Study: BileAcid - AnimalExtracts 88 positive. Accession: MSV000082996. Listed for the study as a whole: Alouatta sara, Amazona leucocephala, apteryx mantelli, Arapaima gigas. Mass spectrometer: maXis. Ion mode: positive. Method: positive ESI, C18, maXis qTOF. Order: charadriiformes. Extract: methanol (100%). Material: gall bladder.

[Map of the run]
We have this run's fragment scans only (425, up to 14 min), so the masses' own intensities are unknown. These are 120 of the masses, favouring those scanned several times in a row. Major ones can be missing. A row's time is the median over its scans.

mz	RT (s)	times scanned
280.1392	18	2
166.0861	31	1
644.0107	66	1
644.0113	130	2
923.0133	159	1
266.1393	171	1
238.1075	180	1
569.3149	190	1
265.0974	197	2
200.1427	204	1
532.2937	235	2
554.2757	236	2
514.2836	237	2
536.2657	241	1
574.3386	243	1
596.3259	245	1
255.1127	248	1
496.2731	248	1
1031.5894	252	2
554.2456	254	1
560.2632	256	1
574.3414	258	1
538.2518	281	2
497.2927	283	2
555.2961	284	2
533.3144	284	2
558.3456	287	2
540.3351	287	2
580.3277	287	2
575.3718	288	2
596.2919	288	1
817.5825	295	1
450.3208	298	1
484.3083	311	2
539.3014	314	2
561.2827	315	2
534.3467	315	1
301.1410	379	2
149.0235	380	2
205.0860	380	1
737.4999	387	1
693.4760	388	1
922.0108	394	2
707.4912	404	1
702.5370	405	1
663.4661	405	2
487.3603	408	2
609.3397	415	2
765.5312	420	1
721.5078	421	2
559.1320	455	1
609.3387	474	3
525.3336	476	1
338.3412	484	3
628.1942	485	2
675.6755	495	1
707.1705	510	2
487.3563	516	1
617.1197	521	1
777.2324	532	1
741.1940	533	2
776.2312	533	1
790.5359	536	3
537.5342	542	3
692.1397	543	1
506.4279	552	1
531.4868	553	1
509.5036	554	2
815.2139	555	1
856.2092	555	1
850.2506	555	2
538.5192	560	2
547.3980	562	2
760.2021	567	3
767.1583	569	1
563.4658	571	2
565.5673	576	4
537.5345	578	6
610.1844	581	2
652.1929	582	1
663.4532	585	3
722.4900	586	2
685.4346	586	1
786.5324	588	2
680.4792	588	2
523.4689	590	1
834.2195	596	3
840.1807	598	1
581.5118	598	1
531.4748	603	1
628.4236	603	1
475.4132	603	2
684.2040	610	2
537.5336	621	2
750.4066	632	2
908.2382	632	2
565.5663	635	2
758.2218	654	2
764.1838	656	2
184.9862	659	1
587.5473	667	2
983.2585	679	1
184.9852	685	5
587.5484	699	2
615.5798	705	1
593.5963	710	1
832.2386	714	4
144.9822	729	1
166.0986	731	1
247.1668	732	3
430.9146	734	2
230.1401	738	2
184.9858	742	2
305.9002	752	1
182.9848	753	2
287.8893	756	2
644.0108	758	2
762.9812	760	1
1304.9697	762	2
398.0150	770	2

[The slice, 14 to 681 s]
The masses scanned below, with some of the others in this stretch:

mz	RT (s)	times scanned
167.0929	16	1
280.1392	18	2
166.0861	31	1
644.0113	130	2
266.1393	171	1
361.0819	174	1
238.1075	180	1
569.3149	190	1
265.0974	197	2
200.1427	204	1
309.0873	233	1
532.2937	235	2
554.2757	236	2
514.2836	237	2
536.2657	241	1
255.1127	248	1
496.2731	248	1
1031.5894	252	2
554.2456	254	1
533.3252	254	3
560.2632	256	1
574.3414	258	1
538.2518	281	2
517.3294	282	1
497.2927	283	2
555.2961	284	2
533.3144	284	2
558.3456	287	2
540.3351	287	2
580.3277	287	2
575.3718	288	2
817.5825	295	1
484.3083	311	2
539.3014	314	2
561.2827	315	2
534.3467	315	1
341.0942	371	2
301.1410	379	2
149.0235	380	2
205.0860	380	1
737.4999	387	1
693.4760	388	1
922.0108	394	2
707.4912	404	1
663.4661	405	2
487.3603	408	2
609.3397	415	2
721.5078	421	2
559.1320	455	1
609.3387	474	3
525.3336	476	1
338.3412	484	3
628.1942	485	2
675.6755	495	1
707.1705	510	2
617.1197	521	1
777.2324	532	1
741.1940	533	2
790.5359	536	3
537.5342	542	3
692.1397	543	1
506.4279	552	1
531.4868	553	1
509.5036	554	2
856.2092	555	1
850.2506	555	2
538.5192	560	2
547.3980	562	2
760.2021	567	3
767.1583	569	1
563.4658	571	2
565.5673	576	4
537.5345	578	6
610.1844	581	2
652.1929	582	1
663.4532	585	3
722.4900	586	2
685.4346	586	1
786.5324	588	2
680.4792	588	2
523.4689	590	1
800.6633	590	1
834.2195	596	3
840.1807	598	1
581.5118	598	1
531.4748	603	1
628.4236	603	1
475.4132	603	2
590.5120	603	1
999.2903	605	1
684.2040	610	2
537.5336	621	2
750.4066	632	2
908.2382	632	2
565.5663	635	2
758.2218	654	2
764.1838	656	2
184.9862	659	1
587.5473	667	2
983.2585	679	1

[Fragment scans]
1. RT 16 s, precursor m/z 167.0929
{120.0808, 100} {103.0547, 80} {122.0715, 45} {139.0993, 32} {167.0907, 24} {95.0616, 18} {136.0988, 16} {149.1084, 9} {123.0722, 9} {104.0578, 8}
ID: Ion formula probably C7H11N4O+. The call may need more than this one scan. Some main peaks are unassigned, so the spectrum may be mixed.

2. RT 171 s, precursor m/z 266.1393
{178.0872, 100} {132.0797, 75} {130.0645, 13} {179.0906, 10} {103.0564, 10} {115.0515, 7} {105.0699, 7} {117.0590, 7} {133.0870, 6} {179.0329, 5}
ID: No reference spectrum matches. Formula: undetermined. By mass alone: 130.0645 C9H8N+, 105.0699 C8H9+.

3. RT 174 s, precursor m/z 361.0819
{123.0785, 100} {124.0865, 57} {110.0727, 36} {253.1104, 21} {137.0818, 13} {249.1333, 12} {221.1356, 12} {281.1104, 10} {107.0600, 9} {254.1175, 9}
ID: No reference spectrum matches. Formula: undetermined. By mass alone: 124.0865 C6H10N3+, 107.0600 C6H7N2+.

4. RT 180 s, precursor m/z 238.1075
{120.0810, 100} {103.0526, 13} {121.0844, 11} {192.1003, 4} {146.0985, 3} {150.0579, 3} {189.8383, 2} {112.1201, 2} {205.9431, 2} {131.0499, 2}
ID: [M+H]+ of C12H15NO4; best candidate, uncertain: N-lactoyl-phenylalanine, CC(O)C(=O)NC(Cc1ccccc1)C(=O)O. The call may need more than this one scan.
Structure candidates for C12H15NO4 [M+H]+, most likely first:
0.50 N-lactoyl-phenylalanine, CC(O)C(=O)NC(Cc1ccccc1)C(=O)O
0.50 something else
Peaks:
m/z 120.0810 C8H10N+ (C4H6O4 lost)

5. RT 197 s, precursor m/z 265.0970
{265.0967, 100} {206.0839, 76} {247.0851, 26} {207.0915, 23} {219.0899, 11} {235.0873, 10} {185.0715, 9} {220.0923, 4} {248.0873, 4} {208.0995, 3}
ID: [M+H]+ of C16H12N2O2, probably Perlolyrine, OCc1ccc(-c2nccc3c2[nH]c2ccccc23)o1.
Structure candidates for C16H12N2O2 [M+H]+, most likely first:
0.74 Perlolyrine, OCc1ccc(-c2nccc3c2[nH]c2ccccc23)o1
0.26 something else
Peaks:
m/z 185.0715 C11H9N2O+ (C5H4O lost)
m/z 206.0839 C14H10N2+•
m/z 207.0915 C14H11N2+ (C2H2O2 lost)
m/z 235.0873 C15H11N2O+ (CH2O lost)
m/z 265.0967 precursor

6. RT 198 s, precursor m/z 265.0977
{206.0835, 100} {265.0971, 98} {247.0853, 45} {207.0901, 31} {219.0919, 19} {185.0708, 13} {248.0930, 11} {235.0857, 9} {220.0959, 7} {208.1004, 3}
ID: [M+H]+ of C16H12N2O2, probably Perlolyrine, OCc1ccc(-c2nccc3c2[nH]c2ccccc23)o1.
Structure candidates for C16H12N2O2 [M+H]+, most likely first:
0.74 Perlolyrine, OCc1ccc(-c2nccc3c2[nH]c2ccccc23)o1
0.26 something else
Peaks:
m/z 185.0708 C11H9N2O+ (C5H4O lost)
m/z 206.0835 C14H10N2+•
m/z 219.0919 C15H11N2+ (CH2O2 lost)
m/z 235.0857 C15H11N2O+ (CH2O lost)
m/z 265.0971 precursor

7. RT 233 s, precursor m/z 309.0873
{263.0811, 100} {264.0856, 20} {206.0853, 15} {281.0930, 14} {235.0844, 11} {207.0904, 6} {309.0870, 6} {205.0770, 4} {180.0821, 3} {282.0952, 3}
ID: Ion formula probably C17H13N2O4+. The call may need more than this one scan.
Structure candidates for C17H12N2O4 [M+H]+, most likely first:
0.19 Flazin, O=C(O)c1cc2c([nH]c3ccccc32)c(-c2ccc(CO)o2)n1
0.04 Chaetominedione, O=c1[nH]c(=O)c(-c2ccc(CO)o2)c2[nH]c3ccccc3cc1-2
0.77 something else
Peaks:
m/z 263.0811 C16H11N2O2+ (CH2O2 lost)
m/z 281.0930 C16H13N2O3+ (CO lost)
m/z 309.0870 precursor

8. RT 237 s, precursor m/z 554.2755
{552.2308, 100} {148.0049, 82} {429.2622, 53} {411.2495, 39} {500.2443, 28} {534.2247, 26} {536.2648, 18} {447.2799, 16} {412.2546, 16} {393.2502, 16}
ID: C26H45NNaO8S+; most likely C26H45NO8S as [M+Na]+. No structure assigned.

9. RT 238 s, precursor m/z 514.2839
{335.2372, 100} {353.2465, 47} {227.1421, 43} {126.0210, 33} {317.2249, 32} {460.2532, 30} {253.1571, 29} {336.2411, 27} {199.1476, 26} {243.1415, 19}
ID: [M+H]+ of C26H43NO7S; a weak lead is 7-oxo-taurodeoxycholate, CC(CCC(=O)NCCS(=O)(=O)O)C1CCC2C3C(=O)CC4CC(O)CCC4(C)C3CC(O)C12C or something close to it.
Structure candidates for C26H43NO7S [M+H]+, most likely first:
0.25 7-oxo-taurodeoxycholate, CC(CCC(=O)NCCS(=O)(=O)O)C1CCC2C3C(=O)CC4CC(O)CCC4(C)C3CC(O)C12C
0.07 CC(CCC(=O)NCCS(=O)(=O)O)C1CCC23C4C(CC(O)C12C)C1(C)CCC(O)CC1CC43O
0.03 CC(CCC(=O)NCCS(=O)(=O)O)C1CCC2C3C(=O)C(O)C4CC(O)CCC4(C)C3CCC12C (in silico)
0.65 something else
Peaks:
m/z 126.0210 C2H8NO3S+
m/z 199.1476 C15H19+
m/z 227.1421 C16H19O+
m/z 243.1415 C13H23O2S+
m/z 335.2372 C24H31O+
m/z 353.2465 C24H33O2+
m/z 460.2532 C26H38NO4S+ (3 H2O lost)

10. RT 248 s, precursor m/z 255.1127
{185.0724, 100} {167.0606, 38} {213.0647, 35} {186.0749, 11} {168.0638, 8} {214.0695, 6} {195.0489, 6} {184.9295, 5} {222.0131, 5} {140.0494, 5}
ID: Ion formula probably C15H15N2O2+. Possibly formed in the source.

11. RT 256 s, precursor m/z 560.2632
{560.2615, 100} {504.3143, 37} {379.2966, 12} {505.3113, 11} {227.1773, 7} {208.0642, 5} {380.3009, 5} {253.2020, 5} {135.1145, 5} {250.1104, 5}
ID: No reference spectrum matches. Formula: undetermined.

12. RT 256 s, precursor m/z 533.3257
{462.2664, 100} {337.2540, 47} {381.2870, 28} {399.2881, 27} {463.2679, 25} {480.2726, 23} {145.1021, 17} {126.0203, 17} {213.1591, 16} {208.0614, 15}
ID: C26H49N2O7S+; most likely C26H45NO7S as [M+NH4]+. No structure assigned.
Structure candidates for C26H45NO7S [M+NH4]+, most likely first:
0.04 taurohyocholic acid, CC(CCC(=O)NCCS(=O)(=O)O)C1CCC2C3C(O)C(O)C4CC(O)CCC4(C)C3CCC12C
0.04 CC(CCC(=O)NCCS(=O)(=O)O)C1CCC2C3(O)CCC4CC(O)CCC4(C)C3CC(O)C12C
0.03 CC(CCC(=O)NCCS(=O)(=O)O)C1CCC2C3CC(O)C4CC(O)CCC4(C)C3CC(O)C12C
0.89 something else
Peaks:
m/z 145.1021 C11H13+
m/z 208.0614 C10H10NO4+
m/z 213.1591 C11H21N2O2+
m/z 337.2540 C24H33O+
m/z 381.2870 C22H39NO4+•
m/z 462.2664 C26H40NO4S+

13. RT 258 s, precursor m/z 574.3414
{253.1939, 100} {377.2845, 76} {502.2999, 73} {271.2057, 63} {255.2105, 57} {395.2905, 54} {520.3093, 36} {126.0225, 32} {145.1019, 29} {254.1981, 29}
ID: The ion is C29H52NO8S+. Likely class: Steroids and steroid derivatives.
Peaks:
m/z 126.0225 C2H8NO3S+
m/z 145.1019 C11H13+
m/z 255.2105 C19H27+
m/z 271.2057 C19H27O+
m/z 377.2845 C27H37O+
m/z 502.2999 C29H44NO4S+
m/z 520.3093 C29H46NO5S+ (3 H2O lost)

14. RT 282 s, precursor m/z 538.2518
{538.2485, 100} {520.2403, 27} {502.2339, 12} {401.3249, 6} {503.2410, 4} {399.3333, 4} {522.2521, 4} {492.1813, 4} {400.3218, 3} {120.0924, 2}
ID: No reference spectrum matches. Formula: undetermined. Precursor loses H2O to 520.2403.

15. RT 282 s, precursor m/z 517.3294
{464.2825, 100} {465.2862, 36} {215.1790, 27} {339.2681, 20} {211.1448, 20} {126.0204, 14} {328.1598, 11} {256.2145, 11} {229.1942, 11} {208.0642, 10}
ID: C26H49N2O6S+; most likely C26H45NO6S as [M+NH4]+. No structure assigned.
Structure candidates for C26H45NO6S [M+NH4]+, most likely first:
0.28 Taurodeoxycholic acid, CC(CCC(=O)NCCS(=O)(=O)O)C1CCC2C3CCC4CC(O)CCC4(C)C3CC(O)C12C
0.06 CC(CCC(=O)NCCS(=O)(=O)O)C1CCC2C3C(O)CC4C(O)CCCC4(C)C3CCC12C
0.05 CC(CCC(=O)NCCS(=O)(=O)O)C1CCC2C1C(C)CC1C2C(O)CC2CC(O)CCC21C
0.61 something else
Peaks:
m/z 208.0642 C7H14NO4S+
m/z 211.1448 C11H19N2O2+
m/z 215.1790 C16H23+
m/z 229.1942 C17H25+
m/z 339.2681 C24H35O+
m/z 464.2825 C26H42NO4S+ (2 H2O + NH3 lost)

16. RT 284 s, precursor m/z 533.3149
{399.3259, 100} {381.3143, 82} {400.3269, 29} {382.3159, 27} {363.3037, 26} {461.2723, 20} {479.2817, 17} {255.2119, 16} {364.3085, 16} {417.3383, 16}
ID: The ion is C27H49O8S+. A better scan would help confirm this.

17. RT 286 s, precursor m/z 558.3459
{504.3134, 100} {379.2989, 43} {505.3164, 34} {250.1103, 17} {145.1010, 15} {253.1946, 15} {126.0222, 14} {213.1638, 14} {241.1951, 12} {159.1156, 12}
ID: [M+H]+ of C29H51NO7S; a weak lead is CC(CCCC(C)C1CCC2C3C(O)CC4CC(O)CCC4(C)C3CC(O)C12C)C(=O)NCCS(=O)(=O)O or something close to it.
Structure candidates for C29H51NO7S [M+H]+, most likely first:
0.27 CC(CCCC(C)C1CCC2C3C(O)CC4CC(O)CCC4(C)C3CC(O)C12C)C(=O)NCCS(=O)(=O)O
0.06 CC(CCCC(C)C1C(O)CC2C3C(O)CC4CC(O)CCC4(C)C3CCC21C)C(=O)NCCS(=O)(=O)O (in silico)
0.05 CC(CCCC(C)C1CCC2C3C(O)CC4CC(O)CC(O)C4(C)C3CCC12C)C(=O)NCCS(=O)(=O)O
0.62 something else
Peaks:
m/z 126.0222 C2H8NO3S+
m/z 145.1010 C11H13+
m/z 213.1638 C16H21+
m/z 241.1951 C18H25+
m/z 250.1103 C10H20NO4S+
m/z 253.1946 C19H25+
m/z 379.2989 C27H39O+
m/z 504.3134 C29H46NO4S+ (3 H2O lost)

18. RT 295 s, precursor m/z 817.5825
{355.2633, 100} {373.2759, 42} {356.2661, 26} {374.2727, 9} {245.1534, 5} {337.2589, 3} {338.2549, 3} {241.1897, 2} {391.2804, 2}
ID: Ion formula probably C48H81O10+. The call may need more than this one scan.
Peaks:
m/z 245.1534 C16H21O2+
m/z 355.2633 C24H35O2+

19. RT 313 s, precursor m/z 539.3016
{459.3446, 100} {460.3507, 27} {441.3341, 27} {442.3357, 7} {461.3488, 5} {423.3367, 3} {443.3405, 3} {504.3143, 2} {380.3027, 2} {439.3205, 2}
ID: C27H48NaO7S+; most likely C27H48O7S as [M+Na]+. No structure assigned. A better scan would help confirm this.
Peaks:
m/z 441.3341 C27H46NaO3+ (H2O4S lost)
m/z 459.3446 C27H48NaO4+ (SO3 lost)

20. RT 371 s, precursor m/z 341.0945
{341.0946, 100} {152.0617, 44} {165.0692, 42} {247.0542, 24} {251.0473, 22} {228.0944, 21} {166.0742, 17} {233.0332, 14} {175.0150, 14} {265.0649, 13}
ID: Ion formula probably C19H18O4P+.
Structure candidates for C19H17O4P [M+H]+, most likely first:
0.39 (4-methylphenyl) diphenyl phosphate, Cc1ccc(OP(=O)(Oc2ccccc2)Oc2ccccc2)cc1
0.07 Diphenylcresyl phosphate, Cc1ccccc1OP(=O)(Oc1ccccc1)Oc1ccccc1
0.07 [4-(4-methylphenyl)phenyl] phenyl hydrogen phosphate, Cc1ccc(-c2ccc(OP(=O)(O)Oc3ccccc3)cc2)cc1
0.47 something else
Peaks:
m/z 152.0617 C12H8+•
m/z 165.0692 C13H9+ (C6H9O4P lost)
m/z 175.0150 C6H8O4P+ (C13H10 lost)
m/z 251.0473 C12H12O4P+ (C7H6 lost)
m/z 341.0946 precursor

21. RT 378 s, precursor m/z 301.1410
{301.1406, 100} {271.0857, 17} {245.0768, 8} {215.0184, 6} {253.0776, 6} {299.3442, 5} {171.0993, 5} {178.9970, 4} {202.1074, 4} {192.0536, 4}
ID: The ion is C16H22NaO4+. This ion alone may not settle the call.

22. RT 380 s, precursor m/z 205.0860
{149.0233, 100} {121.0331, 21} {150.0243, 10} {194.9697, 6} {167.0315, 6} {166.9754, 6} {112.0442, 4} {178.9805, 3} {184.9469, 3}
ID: Ion formula probably C12H13O3+. The call may need more than this one scan.
Structure candidates for C12H14O4 [M+H-H2O]+, most likely first:
0.30 Monobutyl phthalate, CCCCOC(=O)c1ccccc1C(=O)O
0.70 something else
Peaks:
m/z 149.0233 C8H5O3+ (C4H8 lost)

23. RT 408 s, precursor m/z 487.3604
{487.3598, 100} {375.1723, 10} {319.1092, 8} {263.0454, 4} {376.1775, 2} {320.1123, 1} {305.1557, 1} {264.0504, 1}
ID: Ion formula probably C25H52NaO7+. This ion alone may not settle the call.

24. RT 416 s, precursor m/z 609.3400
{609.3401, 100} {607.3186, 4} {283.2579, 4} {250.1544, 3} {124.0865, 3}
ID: Ion formula probably C34H50NaO8+. A better scan would help confirm this.

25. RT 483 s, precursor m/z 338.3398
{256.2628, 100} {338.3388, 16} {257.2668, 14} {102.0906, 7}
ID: [M+H]+ of C22H43NO; probably N-cyclohexylhexadecanamide, CCCCCCCCCCCCCCCC(=O)NC1CCCCC1 or a near isomer.
Peaks:
m/z 102.0906 C5H12NO+
m/z 256.2628 C16H34NO+ (C6H10 lost)
m/z 338.3388 precursor

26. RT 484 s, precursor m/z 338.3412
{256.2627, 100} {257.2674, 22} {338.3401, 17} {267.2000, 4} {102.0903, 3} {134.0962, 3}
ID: C22H44NO+; most likely C22H43NO as [M+H]+. No structure assigned. A better scan would help confirm this.
Peaks:
m/z 256.2627 C16H34NO+ (C6H10 lost)
m/z 338.3401 precursor

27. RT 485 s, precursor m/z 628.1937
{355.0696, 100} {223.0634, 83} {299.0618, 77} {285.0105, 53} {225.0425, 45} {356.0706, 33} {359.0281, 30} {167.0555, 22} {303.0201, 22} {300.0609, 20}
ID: Reads as siloxane background ion.

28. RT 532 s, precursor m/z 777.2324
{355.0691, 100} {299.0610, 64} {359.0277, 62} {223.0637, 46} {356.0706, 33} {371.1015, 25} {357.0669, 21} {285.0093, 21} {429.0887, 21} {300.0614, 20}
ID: Reads as siloxane background ion.

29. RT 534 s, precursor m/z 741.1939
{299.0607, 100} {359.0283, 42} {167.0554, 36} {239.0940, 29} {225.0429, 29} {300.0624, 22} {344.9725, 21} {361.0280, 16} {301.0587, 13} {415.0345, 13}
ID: Reads as siloxane background ion.

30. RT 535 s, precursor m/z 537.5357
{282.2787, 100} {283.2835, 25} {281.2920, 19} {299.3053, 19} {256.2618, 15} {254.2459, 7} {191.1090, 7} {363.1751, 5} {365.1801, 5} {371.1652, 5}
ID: [M+H]+ of C34H68N2O2; a weak lead is N-[2-(hexadecanoylamino)ethyl]hexadecanamide, CCCCCCCCCCCCCCCC(=O)NCCNC(=O)CCCCCCCCCCCCCCC or something close to it. A better scan would help confirm this.
Peaks:
m/z 282.2787 C18H36NO+
m/z 299.3053 C18H39N2O+

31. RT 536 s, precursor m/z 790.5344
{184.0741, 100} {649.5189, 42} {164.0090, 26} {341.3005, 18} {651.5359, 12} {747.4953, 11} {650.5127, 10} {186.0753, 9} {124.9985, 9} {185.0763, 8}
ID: Ion formula probably C45H77NO8P+. Likely class: Glycerophospholipids.
Peaks:
m/z 184.0741 C5H15NO4P+
m/z 186.0753 C8H12NO4+
m/z 649.5189 C43H69O4+ (C2H8NO4P lost)
m/z 651.5359 C43H71O4+ (C2H6NO4P lost)
m/z 747.4953 C43H72O8P+ (C2H5N lost)

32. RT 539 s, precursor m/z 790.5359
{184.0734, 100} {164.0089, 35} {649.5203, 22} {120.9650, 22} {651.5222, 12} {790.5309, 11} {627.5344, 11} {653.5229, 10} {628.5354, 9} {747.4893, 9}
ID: Ion formula probably C45H77NO8P+.
Peaks:
m/z 184.0734 C5H15NO4P+
m/z 627.5344 C41H71O4+ (C4H6NO4P lost)
m/z 649.5203 C43H69O4+ (C2H8NO4P lost)
m/z 790.5309 precursor

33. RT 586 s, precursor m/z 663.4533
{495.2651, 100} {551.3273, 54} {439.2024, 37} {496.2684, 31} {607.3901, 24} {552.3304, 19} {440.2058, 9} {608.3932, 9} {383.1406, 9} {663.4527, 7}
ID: Level 2: Tris(2,4-di-tert-butylphenyl)phosphate | C42H63O4P | [M+H]+ | CC(C)(C)c1ccc(OP(=O)(Oc2ccc(C(C)(C)C)cc2C(C)(C)C)Oc2ccc(C(C)(C)C)cc2C(C)(C)C)c(C(C)(C)C)c1 Isomers are not excluded.
Peaks:
m/z 383.1406 C22H24O4P+
m/z 439.2024 C26H32O4P+
m/z 495.2651 C30H40O4P+ (C12H24 lost)
m/z 551.3273 C34H48O4P+ (C8H16 lost)
m/z 607.3901 C38H56O4P+ (C4H8 lost)
m/z 663.4527 precursor

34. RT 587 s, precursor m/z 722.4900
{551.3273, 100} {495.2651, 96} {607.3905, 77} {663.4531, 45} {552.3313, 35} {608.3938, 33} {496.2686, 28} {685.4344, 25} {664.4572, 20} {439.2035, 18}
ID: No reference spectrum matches. Formula: undetermined.

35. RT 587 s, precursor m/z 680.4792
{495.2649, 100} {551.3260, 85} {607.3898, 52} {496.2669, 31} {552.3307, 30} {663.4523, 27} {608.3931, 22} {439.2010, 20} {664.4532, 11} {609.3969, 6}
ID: Comes out with scan 33, and together they fit one molecule, C42H63O4P, as [M+H]+ there and [M+NH4]+ here. [M+NH4]+ of C42H63O4P, probably Tris(2,4-di-tert-butylphenyl)phosphate, CC(C)(C)c1ccc(OP(=O)(Oc2ccc(C(C)(C)C)cc2C(C)(C)C)Oc2ccc(C(C)(C)C)cc2C(C)(C)C)c(C(C)(C)C)c1. Likely class: Organic phosphoric acids and derivatives.
Structure candidates for C42H63O4P [M+NH4]+, most likely first:
0.80 Tris(2,4-di-tert-butylphenyl)phosphate, CC(C)(C)c1ccc(OP(=O)(Oc2ccc(C(C)(C)C)cc2C(C)(C)C)Oc2ccc(C(C)(C)C)cc2C(C)(C)C)c(C(C)(C)C)c1
0.20 something else
Peaks:
m/z 495.2649 C30H40O4P+ (C12H27N lost)
m/z 551.3260 C34H48O4P+ (C8H19N lost)
m/z 607.3898 C38H56O4P+ (C4H11N lost)
m/z 663.4523 C42H64O4P+ (NH3 lost)

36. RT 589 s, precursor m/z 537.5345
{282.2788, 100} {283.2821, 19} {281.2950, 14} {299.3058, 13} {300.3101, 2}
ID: [M+H]+ of C34H68N2O2; a weak lead is N-[2-(hexadecanoylamino)ethyl]hexadecanamide, CCCCCCCCCCCCCCCC(=O)NCCNC(=O)CCCCCCCCCCCCCCC or something close to it.
Peaks:
m/z 281.2950 C18H37N2+
m/z 282.2788 C18H36NO+
m/z 299.3058 C18H39N2O+

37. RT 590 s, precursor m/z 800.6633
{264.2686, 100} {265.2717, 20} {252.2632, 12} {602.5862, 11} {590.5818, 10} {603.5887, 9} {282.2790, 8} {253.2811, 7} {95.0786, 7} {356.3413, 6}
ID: Probably HexCer 40:1;O3, C46H89NO9, as [M+H]+. A better scan would help confirm this.
Peaks:
m/z 264.2686 C18H34N+
m/z 282.2790 C18H36NO+
m/z 602.5862 C40H76NO2+ (C6H14O7 lost)
m/z 603.5887 C44H75+

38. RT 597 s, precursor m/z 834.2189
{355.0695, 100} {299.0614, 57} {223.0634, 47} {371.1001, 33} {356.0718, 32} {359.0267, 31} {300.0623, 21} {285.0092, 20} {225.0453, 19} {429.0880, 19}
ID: Reads as siloxane background ion.

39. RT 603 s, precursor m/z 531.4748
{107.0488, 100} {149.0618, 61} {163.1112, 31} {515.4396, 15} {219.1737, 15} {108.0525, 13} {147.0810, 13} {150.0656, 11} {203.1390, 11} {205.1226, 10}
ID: [M+H]+ of C35H62O3; a weak lead is Irganox 1076, CCCCCCCCCCCCCCCCCCOC(=O)CCc1cc(C(C)(C)C)c(O)c(C(C)(C)C)c1 or something close to it. A better scan would help confirm this.
Structure candidates for C35H62O3 [M+H]+, most likely first:
0.21 Irganox 1076, CCCCCCCCCCCCCCCCCCOC(=O)CCc1cc(C(C)(C)C)c(O)c(C(C)(C)C)c1
0.06 docosyl 3-(3-tert-butyl-4-hydroxyphenyl)propanoate, CCCCCCCCCCCCCCCCCCCCCCOC(=O)CCc1ccc(O)c(C(C)(C)C)c1
0.05 octadecyl 3-(2,3-ditert-butyl-4-hydroxyphenyl)propanoate, CCCCCCCCCCCCCCCCCCOC(=O)CCc1ccc(O)c(C(C)(C)C)c1C(C)(C)C
0.04 hexacosyl 3-(4-hydroxyphenyl)propanoate, CCCCCCCCCCCCCCCCCCCCCCCCCCOC(=O)CCc1ccc(O)cc1
0.04 octadecyl 3-(2,6-ditert-butyl-4-hydroxyphenyl)propanoate, CCCCCCCCCCCCCCCCCCOC(=O)CCc1c(C(C)(C)C)cc(O)cc1C(C)(C)C
0.60 something else
Peaks:
m/z 107.0488 C7H7O+
m/z 147.0810 C10H11O+
m/z 163.1112 C11H15O+
m/z 205.1226 C13H17O2+
m/z 219.1737 C15H23O+

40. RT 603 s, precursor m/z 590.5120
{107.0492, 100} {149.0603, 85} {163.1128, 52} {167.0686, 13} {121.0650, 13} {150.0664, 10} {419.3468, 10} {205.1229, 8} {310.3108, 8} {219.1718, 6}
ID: C37H68NO4+; most likely C37H64O4 as [M+NH4]+. No structure assigned.
Peaks:
m/z 107.0492 C7H7O+
m/z 121.0650 C8H9O+
m/z 149.0603 C9H9O2+
m/z 205.1229 C13H17O2+
m/z 310.3108 C20H40NO+

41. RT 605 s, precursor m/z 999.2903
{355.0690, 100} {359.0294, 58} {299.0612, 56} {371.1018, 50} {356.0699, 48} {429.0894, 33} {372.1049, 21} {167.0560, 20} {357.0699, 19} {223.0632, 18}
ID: Reads as siloxane background ion.

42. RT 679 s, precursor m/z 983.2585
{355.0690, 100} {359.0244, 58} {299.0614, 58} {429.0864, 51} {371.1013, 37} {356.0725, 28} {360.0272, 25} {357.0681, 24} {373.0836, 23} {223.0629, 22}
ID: Reads as siloxane background ion.

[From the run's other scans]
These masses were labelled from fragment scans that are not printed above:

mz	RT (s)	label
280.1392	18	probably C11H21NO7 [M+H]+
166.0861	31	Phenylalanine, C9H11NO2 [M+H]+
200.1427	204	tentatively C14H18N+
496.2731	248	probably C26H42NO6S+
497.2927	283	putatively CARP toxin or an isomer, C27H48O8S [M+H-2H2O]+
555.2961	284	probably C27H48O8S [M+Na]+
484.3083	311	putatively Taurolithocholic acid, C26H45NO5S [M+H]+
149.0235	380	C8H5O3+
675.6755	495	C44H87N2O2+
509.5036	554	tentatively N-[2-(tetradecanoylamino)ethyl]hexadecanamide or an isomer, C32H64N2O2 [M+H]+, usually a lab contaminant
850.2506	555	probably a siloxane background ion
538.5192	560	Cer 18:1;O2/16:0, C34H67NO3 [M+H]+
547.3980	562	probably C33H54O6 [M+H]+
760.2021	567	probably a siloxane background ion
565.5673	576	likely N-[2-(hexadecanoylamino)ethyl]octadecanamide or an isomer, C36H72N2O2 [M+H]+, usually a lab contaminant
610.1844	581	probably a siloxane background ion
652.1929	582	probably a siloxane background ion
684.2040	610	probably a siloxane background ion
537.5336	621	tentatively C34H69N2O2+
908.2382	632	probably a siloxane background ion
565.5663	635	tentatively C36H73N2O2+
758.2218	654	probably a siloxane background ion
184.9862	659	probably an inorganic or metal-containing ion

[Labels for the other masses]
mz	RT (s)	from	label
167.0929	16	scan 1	tentatively C7H11N4O+ (the spectrum may be mixed)
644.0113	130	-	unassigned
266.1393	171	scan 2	unassigned
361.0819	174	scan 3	unassigned
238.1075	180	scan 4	tentatively N-lactoyl-phenylalanine, C12H15NO4 [M+H]+
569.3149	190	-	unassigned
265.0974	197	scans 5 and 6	likely Perlolyrine, C16H12N2O2 [M+H]+
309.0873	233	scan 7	tentatively C17H13N2O4+
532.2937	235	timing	probably [M+H]+ of the molecule that gives 554.2757 (C26H45NO8S)
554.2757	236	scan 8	probably C26H45NO8S [M+Na]+
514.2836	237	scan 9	tentatively 7-oxo-taurodeoxycholate or an isomer, C26H43NO7S [M+H]+
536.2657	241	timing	probably [M+Na]+ of the molecule that gives 514.2836 (tentatively 7-oxo-taurodeoxycholate or an isomer)
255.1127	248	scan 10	tentatively C15H15N2O2+
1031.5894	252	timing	probably [2M+H]+ of the molecule that gives 533.3252 (C26H45NO7S)
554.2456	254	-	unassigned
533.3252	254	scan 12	probably C26H45NO7S [M+NH4]+
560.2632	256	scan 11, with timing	probably [M+2Na-H]+ of the molecule that gives 533.3252 (C26H45NO7S)
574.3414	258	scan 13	C29H52NO8S+
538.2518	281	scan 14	unassigned
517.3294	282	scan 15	probably C26H45NO6S [M+NH4]+
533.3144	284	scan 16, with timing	probably [M+H]+ of the molecule that gives 555.2961 (C27H48O8S)
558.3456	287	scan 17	tentatively CC(CCCC(C)C1CCC2C3C(O)CC4CC(O)CCC4(C)C3CC(O)C12C)C(=O)NCCS(=O)(=O)O or an isomer, C29H51NO7S [M+H]+
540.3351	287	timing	probably [M+H-H2O]+ of the molecule that gives 558.3456 (C29H51NO7S)
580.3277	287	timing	probably [M+Na]+ of the molecule that gives 558.3456 (C29H51NO7S)
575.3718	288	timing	probably [M+NH4]+ of the molecule that gives 558.3456 (C29H51NO7S)
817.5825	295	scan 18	tentatively C48H81O10+
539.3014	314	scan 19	probably C27H48O7S [M+Na]+
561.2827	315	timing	probably [M+2Na-H]+ of the molecule that gives 539.3014 (C27H48O7S)
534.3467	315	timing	probably [M+NH4]+ of the molecule that gives 539.3014 (C27H48O7S)
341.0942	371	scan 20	tentatively C19H18O4P+
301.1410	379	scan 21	probably C16H22NaO4+
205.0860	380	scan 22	tentatively C12H13O3+
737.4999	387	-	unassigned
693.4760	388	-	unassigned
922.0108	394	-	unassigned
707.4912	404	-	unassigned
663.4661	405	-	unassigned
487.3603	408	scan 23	tentatively C25H52NaO7+
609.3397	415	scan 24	tentatively C34H50NaO8+
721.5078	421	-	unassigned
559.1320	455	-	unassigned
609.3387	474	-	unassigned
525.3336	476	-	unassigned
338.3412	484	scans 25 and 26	likely N-cyclohexylhexadecanamide or an isomer, C22H43NO [M+H]+, usually a lab contaminant
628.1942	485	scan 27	probably a siloxane background ion
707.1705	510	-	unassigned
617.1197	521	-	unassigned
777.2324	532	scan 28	probably a siloxane background ion
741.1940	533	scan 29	probably a siloxane background ion
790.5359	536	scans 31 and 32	tentatively C45H77NO8P+
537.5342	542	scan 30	tentatively N-[2-(hexadecanoylamino)ethyl]hexadecanamide or an isomer, C34H68N2O2 [M+H]+, usually a lab contaminant
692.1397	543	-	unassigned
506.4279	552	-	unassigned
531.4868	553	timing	probably [M+Na]+ of the molecule that gives 509.5036 (C32H64N2O2), usually a lab contaminant
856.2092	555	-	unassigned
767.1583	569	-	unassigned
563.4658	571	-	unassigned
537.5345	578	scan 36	tentatively N-[2-(hexadecanoylamino)ethyl]hexadecanamide or an isomer, C34H68N2O2 [M+H]+, usually a lab contaminant
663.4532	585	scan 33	putatively Tris(2,4-di-tert-butylphenyl)phosphate, C42H63O4P [M+H]+, usually a lab contaminant
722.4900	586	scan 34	unassigned
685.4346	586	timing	probably [M+Na]+ of the molecule that gives 663.4532 (putatively Tris(2,4-di-tert-butylphenyl)phosphate), usually a lab contaminant
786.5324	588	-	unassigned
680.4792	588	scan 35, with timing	probably [M+NH4]+ of the molecule that gives 663.4532 (putatively Tris(2,4-di-tert-butylphenyl)phosphate), usually a lab contaminant
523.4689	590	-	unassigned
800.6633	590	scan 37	likely HexCer 40:1;O3, C46H89NO9 [M+H]+
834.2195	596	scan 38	probably a siloxane background ion
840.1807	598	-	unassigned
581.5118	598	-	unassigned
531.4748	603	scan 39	tentatively Irganox 1076 or an isomer, C35H62O3 [M+H]+, usually a lab contaminant
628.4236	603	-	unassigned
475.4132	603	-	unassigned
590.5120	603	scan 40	probably C37H64O4 [M+NH4]+
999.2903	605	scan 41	probably a siloxane background ion
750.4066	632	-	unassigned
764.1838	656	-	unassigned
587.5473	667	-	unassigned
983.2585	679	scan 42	probably a siloxane background ion

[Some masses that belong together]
- At 236 s, 2 masses probably come from one molecule, C26H45NO8S: 554.2757 [M+Na]+ and 532.2937 [M+H]+.
- At 237 s, 2 masses probably come from one molecule, tentatively 7-oxo-taurodeoxycholate or an isomer (C26H43NO7S): 514.2836 [M+H]+ and 536.2657 [M+Na]+.
- At 254 s, 3 masses probably come from one molecule, C26H45NO7S: 533.3252 [M+NH4]+, 560.2632 [M+2Na-H]+ and 1031.5894 [2M+H]+.
- At 284 s, 2 masses probably come from one molecule, C27H48O8S: 555.2961 [M+Na]+ and 533.3144 [M+H]+.
- At 287 s, 4 masses probably come from one molecule, tentatively CC(CCCC(C)C1CCC2C3C(O)CC4CC(O)CCC4(C)C3CC(O)C12C)C(=O)NCCS(=O)(=O)O or an isomer (C29H51NO7S): 558.3456 [M+H]+, 580.3277 [M+Na]+, 575.3718 [M+NH4]+ and 540.3351 [M+H-H2O]+.
- At 314 s, 3 masses probably come from one molecule, C27H48O7S: 539.3014 [M+Na]+, 534.3467 [M+NH4]+ and 561.2827 [M+2Na-H]+.
- At 554 s, 2 masses probably come from one molecule, tentatively N-[2-(tetradecanoylamino)ethyl]hexadecanamide or an isomer (C32H64N2O2), usually a lab contaminant: 509.5036 [M+H]+ and 531.4868 [M+Na]+.
- At 585 s, 3 masses probably come from one molecule, putatively Tris(2,4-di-tert-butylphenyl)phosphate (C42H63O4P), usually a lab contaminant: 663.4532 [M+H]+, 685.4346 [M+Na]+ and 680.4792 [M+NH4]+.